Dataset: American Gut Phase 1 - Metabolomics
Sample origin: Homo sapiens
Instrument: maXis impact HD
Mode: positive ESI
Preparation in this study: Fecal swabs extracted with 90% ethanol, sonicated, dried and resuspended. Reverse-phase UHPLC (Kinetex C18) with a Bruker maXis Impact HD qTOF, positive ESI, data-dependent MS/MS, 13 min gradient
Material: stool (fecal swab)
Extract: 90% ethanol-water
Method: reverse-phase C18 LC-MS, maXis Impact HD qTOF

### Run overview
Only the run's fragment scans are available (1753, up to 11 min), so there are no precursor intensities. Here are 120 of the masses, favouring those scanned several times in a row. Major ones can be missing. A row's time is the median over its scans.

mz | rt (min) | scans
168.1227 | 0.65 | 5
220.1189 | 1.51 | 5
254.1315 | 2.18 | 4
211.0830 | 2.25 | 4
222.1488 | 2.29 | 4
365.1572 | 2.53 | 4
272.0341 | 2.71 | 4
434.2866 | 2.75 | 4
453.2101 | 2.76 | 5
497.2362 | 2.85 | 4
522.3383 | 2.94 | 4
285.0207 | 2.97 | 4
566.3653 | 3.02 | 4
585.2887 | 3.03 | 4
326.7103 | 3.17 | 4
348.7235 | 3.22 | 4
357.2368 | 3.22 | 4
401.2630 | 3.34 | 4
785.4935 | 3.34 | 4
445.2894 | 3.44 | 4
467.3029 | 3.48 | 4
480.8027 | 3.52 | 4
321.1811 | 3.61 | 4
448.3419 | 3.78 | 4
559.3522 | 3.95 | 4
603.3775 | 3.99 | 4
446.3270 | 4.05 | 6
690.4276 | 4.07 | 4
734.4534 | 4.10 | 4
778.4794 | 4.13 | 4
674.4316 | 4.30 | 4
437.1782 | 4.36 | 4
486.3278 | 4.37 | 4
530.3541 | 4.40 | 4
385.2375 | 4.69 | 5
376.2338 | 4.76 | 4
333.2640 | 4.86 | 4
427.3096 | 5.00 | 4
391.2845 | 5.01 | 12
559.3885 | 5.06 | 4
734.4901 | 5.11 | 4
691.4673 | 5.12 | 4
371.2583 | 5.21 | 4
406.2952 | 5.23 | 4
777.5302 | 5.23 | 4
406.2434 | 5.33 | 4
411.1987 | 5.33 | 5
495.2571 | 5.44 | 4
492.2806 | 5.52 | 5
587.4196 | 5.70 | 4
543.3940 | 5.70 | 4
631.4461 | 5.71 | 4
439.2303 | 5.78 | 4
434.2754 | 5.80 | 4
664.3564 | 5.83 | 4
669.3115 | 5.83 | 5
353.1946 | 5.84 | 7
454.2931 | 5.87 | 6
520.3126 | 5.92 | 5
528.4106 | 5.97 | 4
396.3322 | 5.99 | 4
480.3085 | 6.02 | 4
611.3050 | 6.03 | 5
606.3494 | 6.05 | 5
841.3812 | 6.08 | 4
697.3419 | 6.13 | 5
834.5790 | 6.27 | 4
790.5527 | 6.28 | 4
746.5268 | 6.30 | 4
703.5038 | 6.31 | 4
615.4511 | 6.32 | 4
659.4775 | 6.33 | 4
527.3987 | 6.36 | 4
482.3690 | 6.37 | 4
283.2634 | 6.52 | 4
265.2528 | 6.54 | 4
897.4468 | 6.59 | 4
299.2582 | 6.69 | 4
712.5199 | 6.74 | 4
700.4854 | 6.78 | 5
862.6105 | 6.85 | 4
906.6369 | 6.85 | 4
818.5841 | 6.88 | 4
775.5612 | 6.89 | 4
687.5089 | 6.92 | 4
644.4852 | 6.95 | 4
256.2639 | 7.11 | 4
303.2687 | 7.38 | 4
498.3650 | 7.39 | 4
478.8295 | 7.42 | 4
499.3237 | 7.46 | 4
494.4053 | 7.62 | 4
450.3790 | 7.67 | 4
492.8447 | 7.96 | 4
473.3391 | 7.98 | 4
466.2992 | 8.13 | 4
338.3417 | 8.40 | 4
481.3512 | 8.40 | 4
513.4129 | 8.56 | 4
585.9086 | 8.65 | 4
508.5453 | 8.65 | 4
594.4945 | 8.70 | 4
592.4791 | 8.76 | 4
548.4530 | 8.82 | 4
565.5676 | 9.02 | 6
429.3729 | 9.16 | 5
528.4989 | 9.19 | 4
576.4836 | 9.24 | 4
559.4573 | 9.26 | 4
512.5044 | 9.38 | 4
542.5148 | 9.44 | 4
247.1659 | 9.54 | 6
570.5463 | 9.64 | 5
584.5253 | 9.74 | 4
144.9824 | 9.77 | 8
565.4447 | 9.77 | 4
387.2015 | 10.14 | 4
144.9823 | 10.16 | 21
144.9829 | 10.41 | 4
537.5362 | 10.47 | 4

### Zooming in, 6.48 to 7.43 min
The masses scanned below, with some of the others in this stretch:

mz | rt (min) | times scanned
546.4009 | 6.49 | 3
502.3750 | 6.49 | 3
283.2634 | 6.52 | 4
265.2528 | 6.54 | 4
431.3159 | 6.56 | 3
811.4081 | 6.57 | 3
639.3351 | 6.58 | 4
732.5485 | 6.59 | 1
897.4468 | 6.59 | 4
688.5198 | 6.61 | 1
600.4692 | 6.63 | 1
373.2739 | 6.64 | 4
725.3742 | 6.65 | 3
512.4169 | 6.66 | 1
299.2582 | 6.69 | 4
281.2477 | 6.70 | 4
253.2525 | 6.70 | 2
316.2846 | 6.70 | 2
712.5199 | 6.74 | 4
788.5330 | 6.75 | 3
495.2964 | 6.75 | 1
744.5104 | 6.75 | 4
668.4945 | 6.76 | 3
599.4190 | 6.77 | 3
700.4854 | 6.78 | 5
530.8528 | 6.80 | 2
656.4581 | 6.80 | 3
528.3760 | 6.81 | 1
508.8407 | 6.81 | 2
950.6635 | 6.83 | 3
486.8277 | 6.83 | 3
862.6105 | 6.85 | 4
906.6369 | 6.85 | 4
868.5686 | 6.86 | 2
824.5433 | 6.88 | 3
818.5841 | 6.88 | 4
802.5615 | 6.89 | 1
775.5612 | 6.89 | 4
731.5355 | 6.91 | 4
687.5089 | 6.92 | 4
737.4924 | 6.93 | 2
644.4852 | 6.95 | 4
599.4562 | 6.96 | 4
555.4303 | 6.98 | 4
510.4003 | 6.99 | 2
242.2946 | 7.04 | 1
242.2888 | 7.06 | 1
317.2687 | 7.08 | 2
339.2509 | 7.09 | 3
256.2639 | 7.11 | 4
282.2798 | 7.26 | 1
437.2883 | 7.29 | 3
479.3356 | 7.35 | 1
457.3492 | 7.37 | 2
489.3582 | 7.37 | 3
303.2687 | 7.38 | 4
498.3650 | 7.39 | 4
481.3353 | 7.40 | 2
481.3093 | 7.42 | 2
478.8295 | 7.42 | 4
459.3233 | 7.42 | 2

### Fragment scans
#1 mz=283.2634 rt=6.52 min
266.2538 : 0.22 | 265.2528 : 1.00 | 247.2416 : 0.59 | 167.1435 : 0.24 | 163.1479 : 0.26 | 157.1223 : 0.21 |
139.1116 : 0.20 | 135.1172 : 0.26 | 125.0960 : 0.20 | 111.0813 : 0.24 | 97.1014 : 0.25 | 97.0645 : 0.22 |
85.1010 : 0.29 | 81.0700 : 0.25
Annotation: Composition C18H35O2+; not identified further. Confidence 1.00.
Annotated peaks:
- 81.0700 C6H9+
- 85.1010 C6H13+
- 97.0645 C6H9O+
- 97.1014 C7H13+
- 125.0960 C8H13O+
- 135.1172 C10H15+
- 139.1116 C9H15O+
- 157.1223 C9H17O2+
- 167.1435 C11H19O+
- 247.2416 C18H31+ (2 H2O lost)
- 265.2528 C18H33O+ (H2O lost)

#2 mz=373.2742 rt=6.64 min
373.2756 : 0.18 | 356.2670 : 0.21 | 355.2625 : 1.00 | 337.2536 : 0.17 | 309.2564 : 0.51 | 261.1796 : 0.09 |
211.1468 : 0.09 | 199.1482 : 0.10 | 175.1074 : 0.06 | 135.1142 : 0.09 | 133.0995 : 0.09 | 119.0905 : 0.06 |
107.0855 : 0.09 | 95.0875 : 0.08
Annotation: Composition C24H37O3+; not identified further. Confidence 1.00.
Annotated peaks:
- 107.0855 C8H11+
- 199.1482 C15H19+
- 211.1468 C16H19+
- 309.2564 C23H33+ (CH2O2 + H2O lost)
- 337.2536 C24H33O+ (2 H2O lost)
- 355.2625 C24H35O2+ (H2O lost)
- 373.2756 precursor

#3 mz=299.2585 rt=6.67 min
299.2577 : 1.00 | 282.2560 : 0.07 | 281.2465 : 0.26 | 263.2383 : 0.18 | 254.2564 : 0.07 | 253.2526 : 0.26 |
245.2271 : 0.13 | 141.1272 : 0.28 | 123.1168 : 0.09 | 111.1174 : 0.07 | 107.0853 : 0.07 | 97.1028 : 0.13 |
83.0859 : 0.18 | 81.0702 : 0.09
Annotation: Composition C18H35O3+; not identified further. Confidence 1.00.
Annotated peaks:
- 81.0702 C6H9+
- 83.0859 C6H11+
- 107.0853 C8H11+
- 111.1174 C8H15+
- 123.1168 C9H15+
- 141.1272 C9H17O+
- 245.2271 C18H29+ (3 H2O lost)
- 253.2526 C17H33O+ (CH2O2 lost)
- 281.2465 C18H33O2+ (H2O lost)
- 299.2577 precursor

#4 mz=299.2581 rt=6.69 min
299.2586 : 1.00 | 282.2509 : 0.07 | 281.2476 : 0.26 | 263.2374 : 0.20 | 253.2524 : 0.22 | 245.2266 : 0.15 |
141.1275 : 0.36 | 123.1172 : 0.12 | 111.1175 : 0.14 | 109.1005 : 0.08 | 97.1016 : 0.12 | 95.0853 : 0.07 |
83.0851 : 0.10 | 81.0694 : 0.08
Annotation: Composition C18H35O3+; not identified further. Confidence 1.00.
Annotated peaks:
- 81.0694 C6H9+
- 83.0851 C6H11+
- 95.0853 C7H11+
- 97.1016 C7H13+
- 109.1005 C8H13+
- 111.1175 C8H15+
- 123.1172 C9H15+
- 141.1275 C9H17O+
- 245.2266 C18H29+ (3 H2O lost)
- 253.2524 C17H33O+ (CH2O2 lost)
- 263.2374 C18H31O+ (2 H2O lost)
- 281.2476 C18H33O2+ (H2O lost)
- 299.2586 precursor

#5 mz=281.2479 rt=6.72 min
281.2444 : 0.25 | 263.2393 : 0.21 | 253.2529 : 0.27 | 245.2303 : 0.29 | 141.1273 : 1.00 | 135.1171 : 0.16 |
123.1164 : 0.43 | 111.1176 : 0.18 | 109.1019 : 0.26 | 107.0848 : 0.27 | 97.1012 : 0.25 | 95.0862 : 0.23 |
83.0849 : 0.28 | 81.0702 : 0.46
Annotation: Composition C18H33O2+; not identified further. Confidence 1.00.
Annotated peaks:
- 81.0702 C6H9+
- 83.0849 C6H11+
- 95.0862 C7H11+
- 97.1012 C7H13+
- 107.0848 C8H11+
- 109.1019 C8H13+
- 123.1164 C9H15+
- 135.1171 C10H15+
- 141.1273 C9H17O+
- 253.2529 C17H33O+ (CO lost)
- 281.2444 precursor

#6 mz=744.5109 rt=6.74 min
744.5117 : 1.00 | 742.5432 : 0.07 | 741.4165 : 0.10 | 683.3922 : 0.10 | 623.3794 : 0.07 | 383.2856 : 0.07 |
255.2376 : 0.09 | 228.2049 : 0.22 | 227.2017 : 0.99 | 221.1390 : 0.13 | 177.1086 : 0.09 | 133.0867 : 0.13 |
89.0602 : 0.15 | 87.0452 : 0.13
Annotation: Tentative composition C36H74NO14+.

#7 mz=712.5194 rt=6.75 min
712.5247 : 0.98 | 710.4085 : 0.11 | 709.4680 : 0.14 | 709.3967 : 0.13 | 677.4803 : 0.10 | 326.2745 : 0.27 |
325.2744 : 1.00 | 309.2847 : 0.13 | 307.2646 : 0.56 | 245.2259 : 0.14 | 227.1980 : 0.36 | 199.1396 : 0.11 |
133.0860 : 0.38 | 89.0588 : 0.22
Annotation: Losses from the precursor: H2O + NH3 to 677.4803. By mass alone: 89.0588 C4H9O2+.

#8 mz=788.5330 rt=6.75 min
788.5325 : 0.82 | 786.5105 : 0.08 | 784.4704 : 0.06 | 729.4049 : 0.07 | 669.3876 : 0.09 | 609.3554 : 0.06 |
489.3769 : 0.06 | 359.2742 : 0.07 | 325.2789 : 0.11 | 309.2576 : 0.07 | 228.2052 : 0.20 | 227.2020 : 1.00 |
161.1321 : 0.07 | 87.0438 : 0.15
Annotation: Tentative composition C38H78NO15+. This scan alone may not settle the call.

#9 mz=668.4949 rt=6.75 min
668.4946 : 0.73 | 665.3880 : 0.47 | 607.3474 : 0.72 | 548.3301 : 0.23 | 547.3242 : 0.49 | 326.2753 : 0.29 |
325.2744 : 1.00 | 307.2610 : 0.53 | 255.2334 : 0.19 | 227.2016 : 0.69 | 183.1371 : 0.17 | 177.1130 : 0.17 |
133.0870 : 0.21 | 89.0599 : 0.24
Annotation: Tentative composition C34H70NO11+. The call may need more than this one scan.

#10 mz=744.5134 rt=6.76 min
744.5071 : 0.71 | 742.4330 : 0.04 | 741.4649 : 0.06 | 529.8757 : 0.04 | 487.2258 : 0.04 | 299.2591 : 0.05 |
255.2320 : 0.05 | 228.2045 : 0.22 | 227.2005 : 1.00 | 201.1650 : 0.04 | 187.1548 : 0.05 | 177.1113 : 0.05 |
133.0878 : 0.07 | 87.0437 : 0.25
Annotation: Tentatively CCCCCCCCCCCC(=O)OCCOCCOCCOCCOCCOCCOCCOCCOCCOCCOCCOC(C)=O or a related isomer (C36H70O14, [M+NH4]+). Confidence 0.67.
Annotated peaks:
- 87.0437 C4H7O2+
- 177.1113 C8H17O4+
- 227.2005 C14H27O2+
- 255.2320 C16H31O2+
- 299.2591 C18H35O3+
- 744.5071 precursor

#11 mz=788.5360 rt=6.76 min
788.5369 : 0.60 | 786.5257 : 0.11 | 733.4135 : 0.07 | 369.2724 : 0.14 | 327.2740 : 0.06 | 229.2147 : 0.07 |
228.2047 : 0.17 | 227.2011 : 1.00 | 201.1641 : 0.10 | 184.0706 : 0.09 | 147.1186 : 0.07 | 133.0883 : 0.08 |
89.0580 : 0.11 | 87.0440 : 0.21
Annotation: Tentatively CCCCCCCCCCCC(=O)OCCOCCOCCOCCOCCOCCOCCOCCOCCOCCOCCOCCOC(C)=O or a related isomer (C38H74O15, [M+NH4]+). This scan alone may not settle the call. Confidence 0.59.
Annotated peaks:
- 87.0440 C4H7O2+
- 201.1641 C15H21+
- 227.2011 C14H27O2+
- 229.2147 C14H29O2+
- 788.5369 precursor

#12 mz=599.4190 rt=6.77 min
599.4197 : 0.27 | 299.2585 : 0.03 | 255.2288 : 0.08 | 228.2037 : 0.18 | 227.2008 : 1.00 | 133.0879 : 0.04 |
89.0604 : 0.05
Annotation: Tentative composition C33H59O9+. This scan alone may not settle the call. Confidence 0.66.
Possible structures for C33H60O10 [M+H-H2O]+ (probability):
- 0.16 Nonoxynol-9, CCCCCCCCCc1ccc(OCCOCCOCCOCCOCCOCCOCCOCCOCCO)cc1
- 0.84 something else
Annotated peaks:
- 227.2008 C14H27O2+
- 599.4197 precursor

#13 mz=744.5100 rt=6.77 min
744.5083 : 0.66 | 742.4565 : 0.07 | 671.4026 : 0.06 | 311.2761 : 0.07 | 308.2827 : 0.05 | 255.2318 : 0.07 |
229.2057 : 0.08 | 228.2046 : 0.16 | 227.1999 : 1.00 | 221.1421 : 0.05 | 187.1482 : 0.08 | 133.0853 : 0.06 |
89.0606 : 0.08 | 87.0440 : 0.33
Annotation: Tentative composition C36H74NO14+. Confidence 0.82.
Possible structures for C36H70O14 [M+NH4]+ (probability):
- 0.08 CCCCCCCCCCCC(=O)OCCOCCOCCOCCOCCOCCOCCOCCOCCOCCOCCOC(C)=O
- 0.04 CCCCCCCCCCCC(=O)OCCOCCOCCOCCOCCOCCOCCOCCOCCOCCOCCC(=O)OC
- 0.88 something else
Annotated peaks:
- 87.0440 C4H7O2+
- 187.1482 C14H19+
- 227.1999 C14H27O2+
- 255.2318 C16H31O2+
- 744.5083 precursor

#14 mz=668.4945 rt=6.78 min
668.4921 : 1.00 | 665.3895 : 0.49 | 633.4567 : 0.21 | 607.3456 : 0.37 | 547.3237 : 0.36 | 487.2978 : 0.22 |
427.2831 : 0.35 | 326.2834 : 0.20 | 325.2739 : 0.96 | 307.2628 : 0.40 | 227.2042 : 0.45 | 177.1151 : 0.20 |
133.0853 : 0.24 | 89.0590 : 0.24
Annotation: Tentative composition C34H70NO11+. The call may need more than this one scan. Confidence 0.61.
Annotated peaks:
- 89.0590 C4H9O2+
- 177.1151 C11H15NO+•
- 307.2628 C20H35O2+
- 325.2739 C20H37O3+
- 326.2834 C23H36N+
- 633.4567 C34H65O10+ (H2O + NH3 lost)
- 668.4921 precursor

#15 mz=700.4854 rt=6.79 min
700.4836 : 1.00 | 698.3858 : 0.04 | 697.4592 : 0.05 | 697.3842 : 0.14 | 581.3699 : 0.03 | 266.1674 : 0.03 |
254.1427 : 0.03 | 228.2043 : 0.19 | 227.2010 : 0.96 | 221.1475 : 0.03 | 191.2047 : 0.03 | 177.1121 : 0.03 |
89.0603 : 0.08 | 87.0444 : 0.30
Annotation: [M+NH4]+ of C34H66O13; probably CCCCCCCCCCCC(=O)OCCOCCOCCOCCOCCOCCOCCOCCOCCOCCOC(C)=O or a near isomer. Confidence 0.75. Class: Fatty Acyls.
Annotated peaks:
- 87.0444 C4H7O2+
- 89.0603 C4H9O2+
- 227.2010 C14H27O2+
- 700.4836 precursor

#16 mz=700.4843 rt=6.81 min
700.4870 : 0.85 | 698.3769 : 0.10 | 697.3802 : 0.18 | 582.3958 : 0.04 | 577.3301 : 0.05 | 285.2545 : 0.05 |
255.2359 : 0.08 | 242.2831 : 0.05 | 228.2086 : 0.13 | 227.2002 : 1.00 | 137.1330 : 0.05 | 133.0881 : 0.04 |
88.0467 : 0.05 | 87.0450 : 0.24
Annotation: [M+NH4]+ of C34H66O13; probably CCCCCCCCCCCC(=O)OCCOCCOCCOCCOCCOCCOCCOCCOCCOCCOC(C)=O or a near isomer. Confidence 0.72.
Annotated peaks:
- 137.1330 C10H17+
- 227.2002 C14H27O2+
- 242.2831 C16H36N+
- 700.4870 precursor

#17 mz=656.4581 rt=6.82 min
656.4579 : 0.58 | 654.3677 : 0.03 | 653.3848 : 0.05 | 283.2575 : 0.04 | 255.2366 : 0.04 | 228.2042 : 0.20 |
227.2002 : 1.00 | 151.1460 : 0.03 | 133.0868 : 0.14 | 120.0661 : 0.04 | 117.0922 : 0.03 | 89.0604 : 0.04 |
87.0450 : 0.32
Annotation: Tentatively CCCCCCCCCCCC(=O)OCCOCCOCCOCCOCCOCCOCCOCCOCCOC(C)=O or a related isomer (C32H62O12, [M+NH4]+). Confidence 0.66. Class: Fatty Acyls. This scan alone may not settle the call.
Annotated peaks:
- 89.0604 C4H9O2+
- 227.2002 C14H27O2+
- 656.4579 precursor

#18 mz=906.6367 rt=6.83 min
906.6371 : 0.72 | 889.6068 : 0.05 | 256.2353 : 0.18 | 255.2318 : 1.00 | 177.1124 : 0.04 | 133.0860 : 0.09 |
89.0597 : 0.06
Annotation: [M+NH4]+ of C44H88O17; probably CCCCCCCCCCCCCC(=O)OCCOCCOCCOCCOCCOCCOCCOCCOCCOCCOCCOCCOCCOCCOCCO or a near isomer. Confidence 0.78.
Annotated peaks:
- 89.0597 C4H9O2+
- 255.2318 C16H31O2+
- 889.6068 C44H89O17+ (NH3 lost)
- 906.6371 precursor

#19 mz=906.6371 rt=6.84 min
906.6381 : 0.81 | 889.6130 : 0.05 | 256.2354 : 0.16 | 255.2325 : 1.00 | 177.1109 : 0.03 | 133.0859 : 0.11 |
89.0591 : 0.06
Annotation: [M+NH4]+ of C44H88O17; probably CCCCCCCCCCCCCC(=O)OCCOCCOCCOCCOCCOCCOCCOCCOCCOCCOCCOCCOCCOCCOCCO or a near isomer. Confidence 0.78.
Annotated peaks:
- 89.0591 C4H9O2+
- 255.2325 C16H31O2+
- 889.6130 C44H89O17+ (NH3 lost)
- 906.6381 precursor

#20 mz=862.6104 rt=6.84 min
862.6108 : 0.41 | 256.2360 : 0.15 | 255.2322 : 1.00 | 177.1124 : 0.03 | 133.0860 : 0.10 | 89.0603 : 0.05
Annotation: [M+NH4]+ of C42H84O16; probably CCCCCCCCCCCCCC(=O)OCCOCCOCCOCCOCCOCCOCCOCCOCCOCCOCCOCCOCCOCCO or a near isomer. Confidence 0.78.
Annotated peaks:
- 89.0603 C4H9O2+
- 255.2322 C16H31O2+
- 862.6108 precursor

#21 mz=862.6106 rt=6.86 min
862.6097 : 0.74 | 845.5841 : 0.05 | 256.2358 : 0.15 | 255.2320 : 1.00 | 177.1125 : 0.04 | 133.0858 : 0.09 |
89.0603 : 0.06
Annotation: [M+NH4]+ of C42H84O16; probably CCCCCCCCCCCCCC(=O)OCCOCCOCCOCCOCCOCCOCCOCCOCCOCCOCCOCCOCCOCCO or a near isomer. Confidence 0.78.
Annotated peaks:
- 89.0603 C4H9O2+
- 177.1125 C8H17O4+
- 255.2320 C16H31O2+
- 845.5841 C42H85O16+ (NH3 lost)
- 862.6097 precursor

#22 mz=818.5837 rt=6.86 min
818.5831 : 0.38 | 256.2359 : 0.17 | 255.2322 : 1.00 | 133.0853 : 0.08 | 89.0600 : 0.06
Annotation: [M+NH4]+ of C40H80O15; probably CCCCCCCCCCCCCC(=O)OCCOCCOCCOCCOCCOCCOCCOCCOCCOCCOCCOCCOCCO or a near isomer. Confidence 0.78. Class: Fatty Acyls.
Annotated peaks:
- 89.0600 C4H9O2+
- 255.2322 C16H31O2+
- 818.5831 precursor

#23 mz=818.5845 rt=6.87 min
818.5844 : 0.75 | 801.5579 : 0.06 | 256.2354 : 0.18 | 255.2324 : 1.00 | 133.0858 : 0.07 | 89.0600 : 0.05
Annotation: [M+NH4]+ of C40H80O15; probably CCCCCCCCCCCCCC(=O)OCCOCCOCCOCCOCCOCCOCCOCCOCCOCCOCCOCCOCCO or a near isomer. Confidence 0.78.
Annotated peaks:
- 89.0600 C4H9O2+
- 255.2324 C16H31O2+
- 801.5579 C40H81O15+ (NH3 lost)
- 818.5844 precursor

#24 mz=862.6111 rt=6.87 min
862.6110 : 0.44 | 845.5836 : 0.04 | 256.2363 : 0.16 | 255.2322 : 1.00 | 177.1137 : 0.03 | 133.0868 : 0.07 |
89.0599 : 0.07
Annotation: [M+NH4]+ of C42H84O16; probably CCCCCCCCCCCCCC(=O)OCCOCCOCCOCCOCCOCCOCCOCCOCCOCCOCCOCCOCCOCCO or a near isomer. Confidence 0.78.
Annotated peaks:
- 89.0599 C4H9O2+
- 255.2322 C16H31O2+
- 862.6110 precursor

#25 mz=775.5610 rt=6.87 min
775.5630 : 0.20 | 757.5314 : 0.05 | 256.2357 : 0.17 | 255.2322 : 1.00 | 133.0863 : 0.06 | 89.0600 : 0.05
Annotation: Tentative composition C39H81O14+. What was isolated is the M+2 isotope of that ion. Confidence 0.65.

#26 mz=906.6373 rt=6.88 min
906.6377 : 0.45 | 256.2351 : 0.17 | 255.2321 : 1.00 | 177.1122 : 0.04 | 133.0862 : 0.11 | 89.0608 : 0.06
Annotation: [M+NH4]+ of C44H88O17; probably CCCCCCCCCCCCCC(=O)OCCOCCOCCOCCOCCOCCOCCOCCOCCOCCOCCOCCOCCOCCOCCO or a near isomer. Confidence 0.78.
Annotated peaks:
- 177.1122 C8H17O4+
- 255.2321 C16H31O2+
- 906.6377 precursor

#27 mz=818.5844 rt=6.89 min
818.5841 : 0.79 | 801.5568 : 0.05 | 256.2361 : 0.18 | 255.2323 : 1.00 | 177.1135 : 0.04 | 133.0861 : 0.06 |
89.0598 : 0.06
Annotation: [M+NH4]+ of C40H80O15; probably CCCCCCCCCCCCCC(=O)OCCOCCOCCOCCOCCOCCOCCOCCOCCOCCOCCOCCOCCO or a near isomer. Confidence 0.78.
Annotated peaks:
- 89.0598 C4H9O2+
- 255.2323 C16H31O2+
- 801.5568 C40H81O15+ (NH3 lost)
- 818.5841 precursor

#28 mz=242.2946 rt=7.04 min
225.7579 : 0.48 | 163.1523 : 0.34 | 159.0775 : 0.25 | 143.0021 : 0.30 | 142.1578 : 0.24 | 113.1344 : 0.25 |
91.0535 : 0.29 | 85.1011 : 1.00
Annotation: Not annotated.

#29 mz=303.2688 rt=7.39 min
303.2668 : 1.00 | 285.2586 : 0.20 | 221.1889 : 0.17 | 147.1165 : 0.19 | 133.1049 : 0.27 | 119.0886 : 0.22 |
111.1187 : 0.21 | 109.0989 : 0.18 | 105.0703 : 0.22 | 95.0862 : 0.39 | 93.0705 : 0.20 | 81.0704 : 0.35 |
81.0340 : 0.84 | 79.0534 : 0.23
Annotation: Composition C21H35O+; not identified further. Confidence 1.00.
Possible structures for C21H34O [M+H]+ (probability):
- 0.11 2-[(8Z,11Z)-heptadeca-8,11-dienyl]furan, CCCCCC=CCC=CCCCCCCCc1ccco1
- 0.89 something else
Annotated peaks:
- 79.0534 C6H7+
- 81.0340 C5H5O+
- 81.0704 C6H9+
- 93.0705 C7H9+
- 95.0862 C7H11+
- 105.0703 C8H9+
- 147.1165 C11H15+
- 221.1889 C15H25O+ (C6H10 lost)
- 285.2586 C21H33+ (H2O lost)
- 303.2668 precursor

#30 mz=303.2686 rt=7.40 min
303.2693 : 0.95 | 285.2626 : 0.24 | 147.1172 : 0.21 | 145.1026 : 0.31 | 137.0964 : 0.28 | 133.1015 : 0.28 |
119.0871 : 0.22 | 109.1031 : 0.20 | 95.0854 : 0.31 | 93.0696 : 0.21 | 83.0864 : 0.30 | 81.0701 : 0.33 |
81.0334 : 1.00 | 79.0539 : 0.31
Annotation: Composition C21H35O+; not identified further. Confidence 0.90.
Possible structures for C21H34O [M+H]+ (probability):
- 0.04 CCC1CCC2C3CCC4CCCC(=O)C4(C)C3CCC12C
- 0.04 CCC1CCC2C3CCC4CC(=O)CCC4(C)C3CCC12C
- 0.03 CCC12CCC(C)CC1CCC1C3CCC(=O)C3(C)CCC12
- 0.03 3beta-Hydroxypregn-5-ene, CCC1CCC2C3CC=C4CC(O)CCC4(C)C3CCC12C
- 0.86 something else
Annotated peaks:
- 79.0539 C6H7+
- 81.0334 C5H5O+
- 81.0701 C6H9+
- 83.0864 C6H11+
- 93.0696 C7H9+
- 95.0854 C7H11+
- 137.0964 C9H13O+
- 147.1172 C11H15+
- 303.2693 precursor

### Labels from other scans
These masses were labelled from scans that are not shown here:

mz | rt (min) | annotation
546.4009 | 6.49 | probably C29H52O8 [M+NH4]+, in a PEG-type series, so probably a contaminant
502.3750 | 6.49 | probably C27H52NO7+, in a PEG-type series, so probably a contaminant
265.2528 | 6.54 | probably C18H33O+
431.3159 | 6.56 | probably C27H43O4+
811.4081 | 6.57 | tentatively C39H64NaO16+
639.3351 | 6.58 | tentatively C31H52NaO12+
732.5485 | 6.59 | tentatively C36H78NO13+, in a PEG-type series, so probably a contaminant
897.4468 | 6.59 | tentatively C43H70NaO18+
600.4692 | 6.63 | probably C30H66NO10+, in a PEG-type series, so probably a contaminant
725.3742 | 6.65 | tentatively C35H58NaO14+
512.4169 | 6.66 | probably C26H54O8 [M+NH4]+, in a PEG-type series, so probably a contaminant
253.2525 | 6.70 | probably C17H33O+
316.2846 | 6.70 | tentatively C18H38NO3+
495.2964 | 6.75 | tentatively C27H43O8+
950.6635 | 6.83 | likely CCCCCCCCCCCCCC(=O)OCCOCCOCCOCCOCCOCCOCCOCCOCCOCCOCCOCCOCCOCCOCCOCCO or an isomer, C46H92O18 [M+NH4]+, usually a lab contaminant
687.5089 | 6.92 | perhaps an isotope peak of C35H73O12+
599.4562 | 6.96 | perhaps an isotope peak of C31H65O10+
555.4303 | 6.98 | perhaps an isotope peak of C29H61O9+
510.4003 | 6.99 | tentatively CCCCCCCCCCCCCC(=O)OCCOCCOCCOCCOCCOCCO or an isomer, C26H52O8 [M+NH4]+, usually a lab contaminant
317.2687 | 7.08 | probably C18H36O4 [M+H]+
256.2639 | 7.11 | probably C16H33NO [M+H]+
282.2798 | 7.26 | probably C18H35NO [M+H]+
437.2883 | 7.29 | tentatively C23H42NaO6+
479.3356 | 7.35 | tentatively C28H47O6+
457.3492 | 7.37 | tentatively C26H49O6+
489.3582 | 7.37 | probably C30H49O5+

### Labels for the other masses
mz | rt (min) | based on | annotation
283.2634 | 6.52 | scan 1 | C18H35O2+
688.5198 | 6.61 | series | probably an ethoxylated polymer, in a series with steps of C2H4O
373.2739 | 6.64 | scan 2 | C24H37O3+
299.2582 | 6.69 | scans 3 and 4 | C18H35O3+
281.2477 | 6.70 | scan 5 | C18H33O2+
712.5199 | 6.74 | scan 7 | not assigned
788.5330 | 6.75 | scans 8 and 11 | tentatively CCCCCCCCCCCC(=O)OCCOCCOCCOCCOCCOCCOCCOCCOCCOCCOCCOCCOC(C)=O or an isomer, C38H74O15 [M+NH4]+, usually a lab contaminant
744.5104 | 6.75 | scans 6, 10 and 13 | tentatively CCCCCCCCCCCC(=O)OCCOCCOCCOCCOCCOCCOCCOCCOCCOCCOCCOC(C)=O or an isomer, C36H70O14 [M+NH4]+, usually a lab contaminant
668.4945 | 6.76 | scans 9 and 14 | tentatively C34H70NO11+
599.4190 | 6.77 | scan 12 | tentatively C33H59O9+
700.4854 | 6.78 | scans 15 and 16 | likely CCCCCCCCCCCC(=O)OCCOCCOCCOCCOCCOCCOCCOCCOCCOCCOC(C)=O or an isomer, C34H66O13 [M+NH4]+, usually a lab contaminant
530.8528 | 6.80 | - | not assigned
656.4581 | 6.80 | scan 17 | tentatively CCCCCCCCCCCC(=O)OCCOCCOCCOCCOCCOCCOCCOCCOCCOC(C)=O or an isomer, C32H62O12 [M+NH4]+, usually a lab contaminant
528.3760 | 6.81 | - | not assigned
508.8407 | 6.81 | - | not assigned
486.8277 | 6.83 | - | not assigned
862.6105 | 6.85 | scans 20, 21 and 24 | likely CCCCCCCCCCCCCC(=O)OCCOCCOCCOCCOCCOCCOCCOCCOCCOCCOCCOCCOCCOCCO or an isomer, C42H84O16 [M+NH4]+, usually a lab contaminant
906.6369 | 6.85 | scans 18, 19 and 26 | likely CCCCCCCCCCCCCC(=O)OCCOCCOCCOCCOCCOCCOCCOCCOCCOCCOCCOCCOCCOCCOCCO or an isomer, C44H88O17 [M+NH4]+, usually a lab contaminant
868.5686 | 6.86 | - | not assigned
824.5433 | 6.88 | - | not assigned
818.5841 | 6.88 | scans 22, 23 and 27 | likely CCCCCCCCCCCCCC(=O)OCCOCCOCCOCCOCCOCCOCCOCCOCCOCCOCCOCCOCCO or an isomer, C40H80O15 [M+NH4]+, usually a lab contaminant
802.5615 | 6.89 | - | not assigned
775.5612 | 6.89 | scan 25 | perhaps an isotope peak of C39H81O14+
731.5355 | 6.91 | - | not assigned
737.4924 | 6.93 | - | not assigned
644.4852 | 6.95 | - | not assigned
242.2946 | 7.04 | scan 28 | not assigned
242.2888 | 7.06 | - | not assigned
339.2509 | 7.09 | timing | probably [M+Na]+ of the molecule that gives 317.2687 (C18H36O4)
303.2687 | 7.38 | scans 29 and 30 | C21H35O+
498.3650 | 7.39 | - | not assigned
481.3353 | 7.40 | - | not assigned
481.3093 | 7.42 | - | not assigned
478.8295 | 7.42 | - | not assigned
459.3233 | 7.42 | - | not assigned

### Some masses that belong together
- At 7.08 min, 2 masses probably come from one molecule, C18H36O4: 317.2687 [M+H]+ and 339.2509 [M+Na]+.